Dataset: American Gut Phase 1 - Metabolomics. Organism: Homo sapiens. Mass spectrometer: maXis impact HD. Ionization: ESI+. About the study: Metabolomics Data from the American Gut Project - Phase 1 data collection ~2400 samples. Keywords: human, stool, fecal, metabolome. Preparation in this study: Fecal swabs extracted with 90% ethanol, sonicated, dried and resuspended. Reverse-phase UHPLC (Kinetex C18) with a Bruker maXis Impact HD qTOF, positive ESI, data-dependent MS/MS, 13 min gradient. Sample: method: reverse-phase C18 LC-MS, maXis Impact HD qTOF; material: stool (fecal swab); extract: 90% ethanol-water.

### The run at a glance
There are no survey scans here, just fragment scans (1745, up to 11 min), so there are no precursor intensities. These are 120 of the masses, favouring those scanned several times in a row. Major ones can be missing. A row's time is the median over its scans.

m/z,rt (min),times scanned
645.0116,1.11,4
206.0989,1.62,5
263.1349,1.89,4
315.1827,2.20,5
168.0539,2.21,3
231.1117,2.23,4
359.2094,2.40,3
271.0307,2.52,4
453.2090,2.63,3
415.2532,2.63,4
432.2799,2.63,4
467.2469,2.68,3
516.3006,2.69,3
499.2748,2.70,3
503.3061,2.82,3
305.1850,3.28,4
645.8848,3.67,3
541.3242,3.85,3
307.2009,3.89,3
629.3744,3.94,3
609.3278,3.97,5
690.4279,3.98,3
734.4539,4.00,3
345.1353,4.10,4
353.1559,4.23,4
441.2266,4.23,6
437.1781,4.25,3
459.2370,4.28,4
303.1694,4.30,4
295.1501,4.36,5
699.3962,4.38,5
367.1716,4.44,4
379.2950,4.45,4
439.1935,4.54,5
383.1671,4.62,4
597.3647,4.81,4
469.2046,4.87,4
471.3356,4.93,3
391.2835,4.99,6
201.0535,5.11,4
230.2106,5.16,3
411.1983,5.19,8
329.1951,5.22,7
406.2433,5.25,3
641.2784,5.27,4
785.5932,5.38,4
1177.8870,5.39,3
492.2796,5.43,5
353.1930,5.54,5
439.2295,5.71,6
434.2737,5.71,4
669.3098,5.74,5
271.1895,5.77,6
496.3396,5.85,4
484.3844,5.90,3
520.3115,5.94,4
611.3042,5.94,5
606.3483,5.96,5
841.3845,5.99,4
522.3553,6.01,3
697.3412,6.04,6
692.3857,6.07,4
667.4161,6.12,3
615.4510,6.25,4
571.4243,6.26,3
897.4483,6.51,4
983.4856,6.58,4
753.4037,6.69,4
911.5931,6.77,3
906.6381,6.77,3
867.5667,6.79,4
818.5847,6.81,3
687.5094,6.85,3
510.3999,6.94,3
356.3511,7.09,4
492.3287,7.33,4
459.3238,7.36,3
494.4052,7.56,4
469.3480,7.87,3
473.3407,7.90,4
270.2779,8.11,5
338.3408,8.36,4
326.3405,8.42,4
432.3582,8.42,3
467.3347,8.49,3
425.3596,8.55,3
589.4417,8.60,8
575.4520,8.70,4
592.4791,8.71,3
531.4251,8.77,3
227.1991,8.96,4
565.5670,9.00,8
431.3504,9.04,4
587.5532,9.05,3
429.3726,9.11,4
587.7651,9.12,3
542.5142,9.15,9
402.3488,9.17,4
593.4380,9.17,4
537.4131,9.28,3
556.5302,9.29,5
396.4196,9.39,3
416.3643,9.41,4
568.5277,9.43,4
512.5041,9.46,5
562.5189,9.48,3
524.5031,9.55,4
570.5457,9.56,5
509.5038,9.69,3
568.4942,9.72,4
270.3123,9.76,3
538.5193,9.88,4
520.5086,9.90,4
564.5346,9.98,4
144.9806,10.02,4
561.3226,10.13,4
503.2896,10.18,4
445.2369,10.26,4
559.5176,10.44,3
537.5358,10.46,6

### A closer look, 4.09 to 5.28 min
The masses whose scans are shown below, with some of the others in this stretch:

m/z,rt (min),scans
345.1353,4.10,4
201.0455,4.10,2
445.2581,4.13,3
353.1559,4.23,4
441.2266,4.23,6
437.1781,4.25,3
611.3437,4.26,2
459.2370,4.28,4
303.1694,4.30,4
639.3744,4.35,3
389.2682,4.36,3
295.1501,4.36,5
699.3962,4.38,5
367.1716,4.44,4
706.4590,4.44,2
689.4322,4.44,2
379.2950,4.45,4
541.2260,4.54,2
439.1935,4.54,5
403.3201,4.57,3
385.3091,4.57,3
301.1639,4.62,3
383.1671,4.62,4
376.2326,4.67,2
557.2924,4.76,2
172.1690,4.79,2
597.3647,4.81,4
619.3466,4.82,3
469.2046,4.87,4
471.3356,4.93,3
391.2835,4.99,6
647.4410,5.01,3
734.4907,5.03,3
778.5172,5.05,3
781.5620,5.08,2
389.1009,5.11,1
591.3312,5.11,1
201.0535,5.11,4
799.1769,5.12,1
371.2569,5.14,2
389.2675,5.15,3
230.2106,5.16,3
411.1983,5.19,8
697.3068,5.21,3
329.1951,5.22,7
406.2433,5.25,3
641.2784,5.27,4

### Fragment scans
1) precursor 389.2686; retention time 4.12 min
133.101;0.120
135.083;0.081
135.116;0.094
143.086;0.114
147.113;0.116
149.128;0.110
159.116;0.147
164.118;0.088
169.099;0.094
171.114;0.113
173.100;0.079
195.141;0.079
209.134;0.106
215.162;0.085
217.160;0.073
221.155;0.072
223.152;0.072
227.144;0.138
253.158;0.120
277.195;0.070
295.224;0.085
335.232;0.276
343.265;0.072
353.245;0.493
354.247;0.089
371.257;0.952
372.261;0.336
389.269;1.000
Composition C24H37O4+; not identified further. Class: Steroids and steroid derivatives. This scan alone may not settle the call.
Candidates, with the chance of each:
  0.23 7-Ketodeoxycholic acid, CC(CCC(=O)O)C1CCC2C3C(=O)CC4CC(O)CCC4(C)C3CC(O)C12C as [M+H-H2O]+
  0.18 3,12-Diketocholanic acid, CC(CCC(=O)O)C1CCC2C3CCC4CC(=O)CCC4(C)C3CC(=O)C12C as [M+H]+
  0.59 not listed
Annotated peaks:
  m/z 133.101 C10H13+
  m/z 135.116 C10H15+
  m/z 159.116 C12H15+
  m/z 277.195 C21H25+
  m/z 295.224 C18H31O3+ loss of C6H6O
  m/z 353.245 C24H33O2+ loss of 2 H2O
  m/z 371.257 C24H35O3+ loss of H2O
  m/z 389.269 C24H37O4+ (precursor)

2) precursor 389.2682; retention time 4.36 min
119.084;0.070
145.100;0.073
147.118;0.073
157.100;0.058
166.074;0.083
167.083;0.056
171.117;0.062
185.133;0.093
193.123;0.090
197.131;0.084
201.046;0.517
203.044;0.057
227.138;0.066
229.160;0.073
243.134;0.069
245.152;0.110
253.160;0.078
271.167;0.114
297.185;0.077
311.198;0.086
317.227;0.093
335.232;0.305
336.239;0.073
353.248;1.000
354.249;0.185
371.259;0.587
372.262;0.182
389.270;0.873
Composition C24H37O4+; not identified further.
Candidates, with the chance of each:
  0.14 3,12-Diketocholanic acid, CC(CCC(=O)O)C1CCC2C3CCC4CC(=O)CCC4(C)C3CC(=O)C12C as [M+H]+
  0.04 7-Ketodeoxycholic acid, CC(CCC(=O)O)C1CCC2C3C(=O)CC4CC(O)CCC4(C)C3CC(O)C12C as [M+H-H2O]+
  0.03 CC(CCC(=O)O)C1CCC2C3C(O)C(O)C4CC(O)CCC4(C)C3CC(O)C12C as [M+H-2H2O]+
  0.79 not listed
Annotated peaks:
  m/z 145.100 C11H13+
  m/z 157.100 C12H13+
  m/z 171.117 C13H15+
  m/z 185.133 C14H17+
  m/z 197.131 C15H17+
  m/z 245.152 C16H21O2+
  m/z 271.167 C18H23O2+
  m/z 311.198 C21H27O2+
  m/z 317.227 C24H29+
  m/z 353.248 C24H33O2+ loss of 2 H2O
  m/z 371.259 C24H35O3+ loss of H2O
  m/z 389.270 C24H37O4+ (precursor)

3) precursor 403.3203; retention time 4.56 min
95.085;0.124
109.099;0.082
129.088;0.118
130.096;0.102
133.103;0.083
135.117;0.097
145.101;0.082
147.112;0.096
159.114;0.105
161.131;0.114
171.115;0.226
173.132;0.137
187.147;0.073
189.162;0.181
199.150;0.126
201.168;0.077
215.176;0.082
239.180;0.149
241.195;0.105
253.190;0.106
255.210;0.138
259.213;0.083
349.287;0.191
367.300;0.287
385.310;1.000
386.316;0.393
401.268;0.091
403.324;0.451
Composition C26H43O3+; not identified further.
Annotated peaks:
  m/z 95.085 C7H11+
  m/z 135.117 C10H15+
  m/z 145.101 C11H13+
  m/z 161.131 C12H17+
  m/z 173.132 C13H17+
  m/z 187.147 C14H19+
  m/z 189.162 C14H21+
  m/z 241.195 C18H25+
  m/z 255.210 C19H27+
  m/z 349.287 C26H37+ loss of 3 H2O
  m/z 367.300 C26H39O+ loss of 2 H2O
  m/z 385.310 C26H41O2+ loss of H2O

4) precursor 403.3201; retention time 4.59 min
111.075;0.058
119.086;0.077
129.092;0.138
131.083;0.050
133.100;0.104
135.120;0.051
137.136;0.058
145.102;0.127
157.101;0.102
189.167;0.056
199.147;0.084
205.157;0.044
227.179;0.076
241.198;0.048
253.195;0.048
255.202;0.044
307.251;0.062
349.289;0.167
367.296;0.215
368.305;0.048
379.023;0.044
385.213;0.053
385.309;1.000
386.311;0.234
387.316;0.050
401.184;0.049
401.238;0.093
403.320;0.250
Composition C26H43O3+; not identified further.
Candidates for C26H42O3 [M+H]+, with the chance of each:
  0.10 CC(CCCC(C)(C)O)C1CCC2C(=CC=C3CC(O)CCC3=O)CCCC21C
  0.06 CC(CCCC(C)(C)O)C1CCC2C(C=CC3=CC(O)CC(O)C3)=CCCC21C
  0.84 not listed
Annotated peaks:
  m/z 133.100 C10H13+
  m/z 157.101 C12H13+
  m/z 199.147 C15H19+
  m/z 205.157 C14H21O+
  m/z 227.179 C17H23+
  m/z 349.289 C26H37+ loss of 3 H2O
  m/z 367.296 C26H39O+ loss of 2 H2O
  m/z 385.309 C26H41O2+ loss of H2O
  m/z 403.320 C26H43O3+ (precursor)

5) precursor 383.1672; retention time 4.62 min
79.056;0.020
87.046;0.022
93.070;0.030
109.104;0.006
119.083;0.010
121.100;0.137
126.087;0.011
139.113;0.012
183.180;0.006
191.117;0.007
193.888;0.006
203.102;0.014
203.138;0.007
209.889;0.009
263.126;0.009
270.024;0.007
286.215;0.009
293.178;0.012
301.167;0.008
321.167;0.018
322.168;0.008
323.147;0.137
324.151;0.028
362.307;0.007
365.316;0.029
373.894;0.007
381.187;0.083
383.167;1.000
Ion C17H28NaO8+, likely [M+Na]+ of C17H28O8; structure open. Class: Carboxylic acids and derivatives.
Annotated peaks:
  m/z 93.070 C7H9+
  m/z 121.100 C9H13+
  m/z 203.102 C11H16NaO2+
  m/z 321.167 C16H26NaO5+ loss of CH2O3
  m/z 383.167 C17H28NaO8+ (precursor)

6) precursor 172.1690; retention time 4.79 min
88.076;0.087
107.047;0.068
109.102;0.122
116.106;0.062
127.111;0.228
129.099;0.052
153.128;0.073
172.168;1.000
Ion C10H22NO+, likely [M+H]+ of C10H21NO; structure open.
Candidates for C10H21NO [M+H]+, with the chance of each:
  0.12 Decanamide, CCCCCCCCCC(N)=O
  0.03 2-tert-butyl-N,N-dimethyloxolan-2-amine, CN(C)C1(C(C)(C)C)CCCO1
  0.85 not listed
Annotated peaks:
  m/z 88.076 C4H10NO+ loss of C6H12
  m/z 116.106 C6H14NO+ loss of C4H8
  m/z 127.111 C8H15O+ loss of C2H7N
  m/z 172.168 C10H22NO+ (precursor)

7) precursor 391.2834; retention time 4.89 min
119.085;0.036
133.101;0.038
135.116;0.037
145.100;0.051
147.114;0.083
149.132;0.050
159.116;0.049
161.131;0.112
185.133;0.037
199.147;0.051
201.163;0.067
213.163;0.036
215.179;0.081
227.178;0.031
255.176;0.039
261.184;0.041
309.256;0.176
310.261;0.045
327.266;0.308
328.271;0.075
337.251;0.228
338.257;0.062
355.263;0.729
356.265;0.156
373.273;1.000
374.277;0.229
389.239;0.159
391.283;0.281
[M+H]+ of C24H38O4. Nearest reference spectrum 12-Ketolithocholic acid, CC(CCC(=O)O)C1CCC2C3CCC4CC(O)CCC4(C)C3CC(=O)C12C; the fit is partial, so an isomer is as likely.
Annotated peaks:
  m/z 119.085 C9H11+
  m/z 133.101 C10H13+
  m/z 135.116 C10H15+
  m/z 145.100 C11H13+
  m/z 149.132 C11H17+
  m/z 159.116 C12H15+
  m/z 161.131 C12H17+
  m/z 199.147 C15H19+
  m/z 201.163 C15H21+
  m/z 213.163 C16H21+
  m/z 215.179 C16H23+
  m/z 227.178 C17H23+
  m/z 261.184 C17H25O2+
  m/z 309.256 C23H33+
  m/z 327.266 C23H35O+ loss of CH2O2 + H2O
  m/z 337.251 C24H33O+ loss of 3 H2O
  m/z 355.263 C24H35O2+ loss of 2 H2O
  m/z 373.273 C24H37O3+ loss of H2O
  m/z 391.283 C24H39O4+ (precursor)

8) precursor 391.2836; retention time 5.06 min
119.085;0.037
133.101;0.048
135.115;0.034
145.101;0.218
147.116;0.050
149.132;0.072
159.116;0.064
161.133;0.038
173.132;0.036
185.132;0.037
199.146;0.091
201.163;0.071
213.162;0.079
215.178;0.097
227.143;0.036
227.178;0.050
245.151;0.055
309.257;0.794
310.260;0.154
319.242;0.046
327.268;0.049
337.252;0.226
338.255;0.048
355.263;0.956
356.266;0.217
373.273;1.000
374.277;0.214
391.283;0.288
Tentative: 12-Ketolithocholic acid (C24H38O4, [M+H]+), CC(CCC(=O)O)C1CCC2C3CCC4CC(O)CCC4(C)C3CC(=O)C12C, or a close isomer. Class: Steroids and steroid derivatives.
Annotated peaks:
  m/z 145.101 C11H13+
  m/z 149.132 C11H17+
  m/z 199.146 C15H19+
  m/z 201.163 C15H21+
  m/z 213.162 C16H21+
  m/z 215.178 C16H23+
  m/z 227.178 C17H23+
  m/z 245.151 C16H21O2+
  m/z 309.257 C23H33+
  m/z 319.242 C24H31+
  m/z 327.268 C23H35O+ loss of CH2O2 + H2O
  m/z 337.252 C24H33O+ loss of 3 H2O
  m/z 355.263 C24H35O2+ loss of 2 H2O
  m/z 373.273 C24H37O3+ loss of H2O
  m/z 391.283 C24H39O4+ (precursor)

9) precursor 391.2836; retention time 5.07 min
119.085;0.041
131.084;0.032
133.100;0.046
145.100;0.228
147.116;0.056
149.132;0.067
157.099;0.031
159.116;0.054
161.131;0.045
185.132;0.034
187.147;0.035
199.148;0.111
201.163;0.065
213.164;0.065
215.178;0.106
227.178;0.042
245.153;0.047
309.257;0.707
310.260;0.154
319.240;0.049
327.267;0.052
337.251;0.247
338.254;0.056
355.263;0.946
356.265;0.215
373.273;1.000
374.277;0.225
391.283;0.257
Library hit: 12-Ketolithocholic acid; C24H38O4; [M+H]+; CC(CCC(=O)O)C1CCC2C3CCC4CC(O)CCC4(C)C3CC(=O)C12C.
Annotated peaks:
  m/z 145.100 C11H13+
  m/z 149.132 C11H17+
  m/z 161.131 C12H17+
  m/z 199.148 C15H19+
  m/z 201.163 C15H21+
  m/z 213.164 C16H21+
  m/z 215.178 C16H23+
  m/z 227.178 C17H23+
  m/z 245.153 C16H21O2+
  m/z 309.257 C23H33+
  m/z 319.240 C24H31+
  m/z 327.267 C23H35O+ loss of CH2O2 + H2O
  m/z 337.251 C24H33O+ loss of 3 H2O
  m/z 355.263 C24H35O2+ loss of 2 H2O
  m/z 373.273 C24H37O3+ loss of H2O
  m/z 391.283 C24H39O4+ (precursor)

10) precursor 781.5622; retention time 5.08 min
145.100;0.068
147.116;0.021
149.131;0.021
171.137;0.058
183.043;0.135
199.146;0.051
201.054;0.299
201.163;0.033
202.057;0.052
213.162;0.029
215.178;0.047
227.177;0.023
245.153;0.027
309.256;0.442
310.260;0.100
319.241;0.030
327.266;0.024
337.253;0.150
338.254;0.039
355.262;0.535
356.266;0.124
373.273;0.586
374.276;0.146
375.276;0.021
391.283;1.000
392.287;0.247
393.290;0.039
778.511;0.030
Composition C48H77O8+; not identified further. Class: Steroids and steroid derivatives.
Annotated peaks:
  m/z 145.100 C11H13+
  m/z 171.137 C10H19O2+
  m/z 183.043 C12H7O2+
  m/z 199.146 C15H19+
  m/z 201.054 C12H9O3+
  m/z 215.178 C16H23+
  m/z 309.256 C23H33+
  m/z 337.253 C24H33O+
  m/z 355.262 C24H35O2+
  m/z 373.273 C24H37O3+
  m/z 391.283 C24H39O4+

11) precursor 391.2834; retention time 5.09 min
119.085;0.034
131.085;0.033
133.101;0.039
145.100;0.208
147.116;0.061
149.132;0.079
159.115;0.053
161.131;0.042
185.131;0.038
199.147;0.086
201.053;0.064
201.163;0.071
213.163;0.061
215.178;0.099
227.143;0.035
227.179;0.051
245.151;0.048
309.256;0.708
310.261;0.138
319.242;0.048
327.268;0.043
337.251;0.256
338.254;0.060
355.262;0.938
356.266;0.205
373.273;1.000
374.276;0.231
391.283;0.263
[M+H]+ of 12-Ketolithocholic acid (C24H38O4); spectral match. C(CC(C)C1CCC2C3CCC4CC(O)CCC4(C)C3CC(=O)C12C)C(=O)O.
Annotated peaks:
  m/z 145.100 C11H13+
  m/z 149.132 C11H17+
  m/z 161.131 C12H17+
  m/z 199.147 C15H19+
  m/z 201.163 C15H21+
  m/z 213.163 C16H21+
  m/z 215.178 C16H23+
  m/z 227.179 C17H23+
  m/z 245.151 C16H21O2+
  m/z 309.256 C23H33+
  m/z 319.242 C24H31+
  m/z 327.268 C23H35O+ loss of CH2O2 + H2O
  m/z 337.251 C24H33O+ loss of 3 H2O
  m/z 355.262 C24H35O2+ loss of 2 H2O
  m/z 373.273 C24H37O3+ loss of H2O
  m/z 391.283 C24H39O4+ (precursor)

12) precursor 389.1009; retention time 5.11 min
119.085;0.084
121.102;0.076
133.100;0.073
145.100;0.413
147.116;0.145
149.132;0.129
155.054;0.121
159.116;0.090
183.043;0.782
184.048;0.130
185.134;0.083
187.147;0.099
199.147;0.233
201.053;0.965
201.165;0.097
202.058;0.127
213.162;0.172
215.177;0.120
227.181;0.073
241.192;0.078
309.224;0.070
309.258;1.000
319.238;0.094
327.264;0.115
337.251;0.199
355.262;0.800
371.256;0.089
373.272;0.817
Best ion formula, uncertain: C23H17O6+. Much of the strong signal is not assigned to this ion.

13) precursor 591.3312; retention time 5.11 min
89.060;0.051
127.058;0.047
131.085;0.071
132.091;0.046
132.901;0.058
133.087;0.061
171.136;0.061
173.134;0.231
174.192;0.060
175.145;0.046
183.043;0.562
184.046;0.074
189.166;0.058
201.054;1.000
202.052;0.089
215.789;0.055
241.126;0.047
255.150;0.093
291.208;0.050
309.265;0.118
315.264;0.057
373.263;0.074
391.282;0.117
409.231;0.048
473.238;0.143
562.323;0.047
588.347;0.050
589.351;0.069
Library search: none. Formula: undetermined. Low-mass fragments fit 131.085 C10H11+, 89.060 C4H9O2+.

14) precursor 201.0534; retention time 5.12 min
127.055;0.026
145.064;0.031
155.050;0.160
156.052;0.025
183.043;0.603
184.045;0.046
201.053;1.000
Ion C12H9O3+, likely [M+H]+ of C12H8O3; structure open.
Annotated peaks:
  m/z 145.064 C10H9O+ loss of C2O2
  m/z 183.043 C12H7O2+ loss of H2O
  m/z 201.053 C12H9O3+ (precursor)

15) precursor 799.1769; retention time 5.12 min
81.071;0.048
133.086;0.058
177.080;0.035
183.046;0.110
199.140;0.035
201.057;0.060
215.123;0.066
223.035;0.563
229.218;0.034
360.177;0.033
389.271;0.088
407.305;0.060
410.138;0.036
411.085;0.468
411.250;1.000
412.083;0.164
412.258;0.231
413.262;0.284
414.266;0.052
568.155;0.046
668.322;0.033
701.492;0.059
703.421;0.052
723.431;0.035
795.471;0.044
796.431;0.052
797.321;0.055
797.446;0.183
Best ion formula, uncertain: C46H32NaO12+. This ion alone may not settle the call. Much of the strong signal is not assigned to this ion.

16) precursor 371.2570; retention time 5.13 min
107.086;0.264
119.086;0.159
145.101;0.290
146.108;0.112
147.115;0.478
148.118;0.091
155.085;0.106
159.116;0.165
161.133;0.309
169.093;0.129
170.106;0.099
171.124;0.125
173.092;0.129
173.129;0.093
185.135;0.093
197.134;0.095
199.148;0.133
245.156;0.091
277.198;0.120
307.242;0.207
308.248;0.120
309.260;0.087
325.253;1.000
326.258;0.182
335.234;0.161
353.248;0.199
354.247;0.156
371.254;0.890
Composition C24H35O3+; not identified further. Class: Steroids and steroid derivatives.
Candidates for C24H34O3 [M+H]+, with the chance of each:
  0.10 CC(CCC(=O)O)C1CCC2C3C=CC4C=CCCC4(C)C3CC(=O)C12C (in silico)
  0.04 3-Oxo-5beta-chola-8(14),11-dien-24-oic Acid, CC(CCC(=O)O)C1CCC2=C3CCC4CC(=O)CCC4(C)C3C=CC21C
  0.86 not listed
Annotated peaks:
  m/z 107.086 C8H11+
  m/z 145.101 C11H13+
  m/z 146.108 C11H14+•
  m/z 147.115 C11H15+
  m/z 155.085 C12H11+
  m/z 159.116 C12H15+
  m/z 199.148 C15H19+
  m/z 307.242 C23H31+ loss of CH2O2 + H2O
  m/z 308.248 C23H32+•
  m/z 325.253 C23H33O+ loss of CH2O2
  m/z 335.234 C24H31O+ loss of 2 H2O
  m/z 353.248 C24H33O2+ loss of H2O
  m/z 371.254 C24H35O3+ (precursor)

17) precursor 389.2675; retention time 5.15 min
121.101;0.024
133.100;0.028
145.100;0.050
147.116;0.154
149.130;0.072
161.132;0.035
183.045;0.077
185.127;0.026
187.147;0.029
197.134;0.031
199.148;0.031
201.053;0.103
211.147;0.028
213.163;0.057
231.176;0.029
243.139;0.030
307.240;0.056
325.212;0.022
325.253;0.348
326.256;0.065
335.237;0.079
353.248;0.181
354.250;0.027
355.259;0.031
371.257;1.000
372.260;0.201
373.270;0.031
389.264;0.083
[M+H]+ of C24H36O4; a weak lead is 3,12-Diketocholanic acid, CC(CCC(=O)O)C1CCC2C3CCC4CC(=O)CCC4(C)C3CC(=O)C12C or something close to it.
Candidates for C24H36O4 [M+H]+, with the chance of each:
  0.32 3,12-Diketocholanic acid, CC(CCC(=O)O)C1CCC2C3CCC4CC(=O)CCC4(C)C3CC(=O)C12C
  0.05 7,12-Dioxo-5beta-cholan-24-oic acid, CC(CCC(=O)O)C1CCC2C3C(=O)CC4CCCCC4(C)C3CC(=O)C12C
  0.63 not listed
Annotated peaks:
  m/z 145.100 C11H13+
  m/z 147.116 C11H15+
  m/z 201.053 C12H9O3+
  m/z 213.163 C16H21+
  m/z 307.240 C23H31+
  m/z 325.253 C23H33O+ loss of CH2O2 + H2O
  m/z 335.237 C24H31O+ loss of 3 H2O
  m/z 353.248 C24H33O2+ loss of 2 H2O
  m/z 371.257 C24H35O3+ loss of H2O
  m/z 389.264 C24H37O4+ (precursor)

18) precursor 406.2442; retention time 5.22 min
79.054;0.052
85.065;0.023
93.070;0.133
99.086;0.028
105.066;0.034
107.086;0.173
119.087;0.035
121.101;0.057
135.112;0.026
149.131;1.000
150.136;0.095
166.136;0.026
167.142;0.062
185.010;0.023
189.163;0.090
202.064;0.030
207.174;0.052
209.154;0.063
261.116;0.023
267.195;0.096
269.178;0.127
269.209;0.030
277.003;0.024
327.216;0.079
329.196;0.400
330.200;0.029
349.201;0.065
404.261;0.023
Ion C19H36NO8+, likely [M+NH4]+ of C19H32O8; structure open. Class: Carboxylic acids and derivatives.
Annotated peaks:
  m/z 79.054 C6H7+
  m/z 93.070 C7H9+
  m/z 121.101 C9H13+
  m/z 149.131 C11H17+
  m/z 167.142 C11H19O+
  m/z 189.163 C14H21+
  m/z 207.174 C14H23O+
  m/z 267.195 C16H27O3+
  m/z 327.216 C18H31O5+ loss of CH5NO3
  m/z 329.196 C17H29O6+ loss of C2H7NO2

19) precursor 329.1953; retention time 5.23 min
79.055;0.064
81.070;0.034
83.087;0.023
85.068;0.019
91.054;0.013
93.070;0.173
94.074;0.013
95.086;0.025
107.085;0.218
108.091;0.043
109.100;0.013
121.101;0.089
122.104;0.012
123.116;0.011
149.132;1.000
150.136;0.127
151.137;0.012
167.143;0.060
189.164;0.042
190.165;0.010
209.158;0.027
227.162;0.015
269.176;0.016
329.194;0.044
Ion C17H29O6+, likely [M+H]+ of C17H28O6; structure open. Class: Carboxylic acids and derivatives.
Annotated peaks:
  m/z 93.070 C7H9+
  m/z 107.085 C8H11+
  m/z 121.101 C9H13+
  m/z 149.132 C11H17+
  m/z 189.164 C14H21+
  m/z 329.194 C17H29O6+ (precursor)

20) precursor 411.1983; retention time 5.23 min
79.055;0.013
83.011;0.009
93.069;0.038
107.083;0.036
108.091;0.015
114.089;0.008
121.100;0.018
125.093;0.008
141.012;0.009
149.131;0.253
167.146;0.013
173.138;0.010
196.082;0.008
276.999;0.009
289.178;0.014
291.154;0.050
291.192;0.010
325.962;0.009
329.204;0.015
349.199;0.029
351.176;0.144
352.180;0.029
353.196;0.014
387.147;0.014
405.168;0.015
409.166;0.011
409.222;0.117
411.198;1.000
Comes out with scan 18, and together they fit one molecule, C19H32O8, as [M+NH4]+ there and [M+Na]+ here. So this ion is probably C19H32NaO8+.
Annotated peaks:
  m/z 93.069 C7H9+
  m/z 121.100 C9H13+
  m/z 149.131 C11H17+
  m/z 289.178 C18H25O3+
  m/z 291.154 C15H24NaO4+
  m/z 291.192 C16H28NaO3+
  m/z 349.199 C18H30NaO5+ loss of CH2O3
  m/z 351.176 C17H28NaO6+ loss of C2H4O2
  m/z 353.196 C19H29O6+
  m/z 411.198 C19H32NaO8+ (precursor)

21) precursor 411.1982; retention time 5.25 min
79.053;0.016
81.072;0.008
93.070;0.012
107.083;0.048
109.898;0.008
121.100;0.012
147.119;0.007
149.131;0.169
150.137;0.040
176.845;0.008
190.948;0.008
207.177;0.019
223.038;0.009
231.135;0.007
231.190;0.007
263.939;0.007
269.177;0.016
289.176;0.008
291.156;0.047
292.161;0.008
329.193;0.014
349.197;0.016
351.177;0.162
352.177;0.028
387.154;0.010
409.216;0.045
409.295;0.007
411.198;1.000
Appears at about the same time as scan 18, and the two masses fit one molecule, C19H32O8, as [M+NH4]+ there and [M+Na]+ here. So this ion is probably C19H32NaO8+.
Annotated peaks:
  m/z 79.053 C6H7+
  m/z 93.070 C7H9+
  m/z 121.100 C9H13+
  m/z 149.131 C11H17+
  m/z 231.135 C13H20NaO2+
  m/z 289.176 C16H26NaO3+
  m/z 291.156 C15H24NaO4+
  m/z 349.197 C18H30NaO5+ loss of CH2O3
  m/z 351.177 C17H28NaO6+ loss of C2H4O2
  m/z 411.198 C19H32NaO8+ (precursor)

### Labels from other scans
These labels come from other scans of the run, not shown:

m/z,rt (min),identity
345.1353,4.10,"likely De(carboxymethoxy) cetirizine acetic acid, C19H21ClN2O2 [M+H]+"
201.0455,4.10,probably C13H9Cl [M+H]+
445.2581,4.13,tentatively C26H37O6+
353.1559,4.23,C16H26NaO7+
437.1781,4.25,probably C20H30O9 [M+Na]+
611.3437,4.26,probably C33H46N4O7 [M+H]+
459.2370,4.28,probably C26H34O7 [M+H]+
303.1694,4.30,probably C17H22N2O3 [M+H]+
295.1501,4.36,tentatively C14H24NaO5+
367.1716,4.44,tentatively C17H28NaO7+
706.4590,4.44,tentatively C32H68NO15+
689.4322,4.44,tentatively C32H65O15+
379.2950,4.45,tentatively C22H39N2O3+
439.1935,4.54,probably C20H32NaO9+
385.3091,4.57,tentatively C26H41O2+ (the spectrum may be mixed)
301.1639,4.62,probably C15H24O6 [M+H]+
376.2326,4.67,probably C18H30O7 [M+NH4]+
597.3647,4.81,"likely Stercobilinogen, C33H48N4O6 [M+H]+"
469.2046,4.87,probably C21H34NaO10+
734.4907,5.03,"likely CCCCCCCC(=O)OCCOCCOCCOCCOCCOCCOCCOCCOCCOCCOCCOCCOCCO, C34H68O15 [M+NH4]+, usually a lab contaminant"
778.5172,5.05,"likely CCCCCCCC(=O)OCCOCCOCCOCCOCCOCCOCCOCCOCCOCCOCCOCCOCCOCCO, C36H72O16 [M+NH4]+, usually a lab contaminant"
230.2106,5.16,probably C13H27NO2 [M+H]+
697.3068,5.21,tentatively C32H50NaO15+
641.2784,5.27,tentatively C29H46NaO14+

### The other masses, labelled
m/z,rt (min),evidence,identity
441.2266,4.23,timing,probably [M+H-H2O]+ of the molecule that gives 459.2370 (C26H34O7)
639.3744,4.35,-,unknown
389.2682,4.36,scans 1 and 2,probably C24H37O4+
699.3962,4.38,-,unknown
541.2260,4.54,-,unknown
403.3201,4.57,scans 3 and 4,C26H43O3+
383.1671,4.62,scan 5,probably C17H28O8 [M+Na]+
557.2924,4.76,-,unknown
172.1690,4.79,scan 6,probably C10H21NO [M+H]+
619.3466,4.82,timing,probably [M+Na]+ of the molecule that gives 597.3647 (likely Stercobilinogen)
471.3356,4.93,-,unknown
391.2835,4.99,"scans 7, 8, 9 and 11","putatively 12-Ketolithocholic acid, C24H38O4 [M+H]+"
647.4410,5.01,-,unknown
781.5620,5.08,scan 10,C48H77O8+
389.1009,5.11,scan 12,tentatively C23H17O6+ (the spectrum may be mixed)
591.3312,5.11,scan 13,unknown
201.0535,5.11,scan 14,probably C12H8O3 [M+H]+
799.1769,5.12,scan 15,tentatively C46H32NaO12+ (the spectrum may be mixed)
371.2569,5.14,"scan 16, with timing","probably [M+H-H2O]+ of the molecule that gives 389.2675 (tentatively 3,12-Diketocholanic acid or an isomer)"
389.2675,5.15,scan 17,"tentatively 3,12-Diketocholanic acid or an isomer, C24H36O4 [M+H]+"
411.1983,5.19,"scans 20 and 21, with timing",probably [M+Na]+ of the molecule that gives 406.2433 (C19H32O8)
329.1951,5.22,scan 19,probably C17H28O6 [M+H]+
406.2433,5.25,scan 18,probably C19H32O8 [M+NH4]+

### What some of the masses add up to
- At 4.28 min, 2 masses probably come from one molecule, C26H34O7: 459.2370 [M+H]+ and 441.2266 [M+H-H2O]+.
- At 4.81 min, 2 masses probably come from one molecule, likely Stercobilinogen (C33H48N4O6): 597.3647 [M+H]+ and 619.3466 [M+Na]+.
- At 5.15 min, 2 masses probably come from one molecule, tentatively 3,12-Diketocholanic acid or an isomer (C24H36O4): 389.2675 [M+H]+ and 371.2569 [M+H-H2O]+.
- At 5.25 min, 2 masses probably come from one molecule, C19H32O8: 406.2433 [M+NH4]+ and 411.1983 [M+Na]+.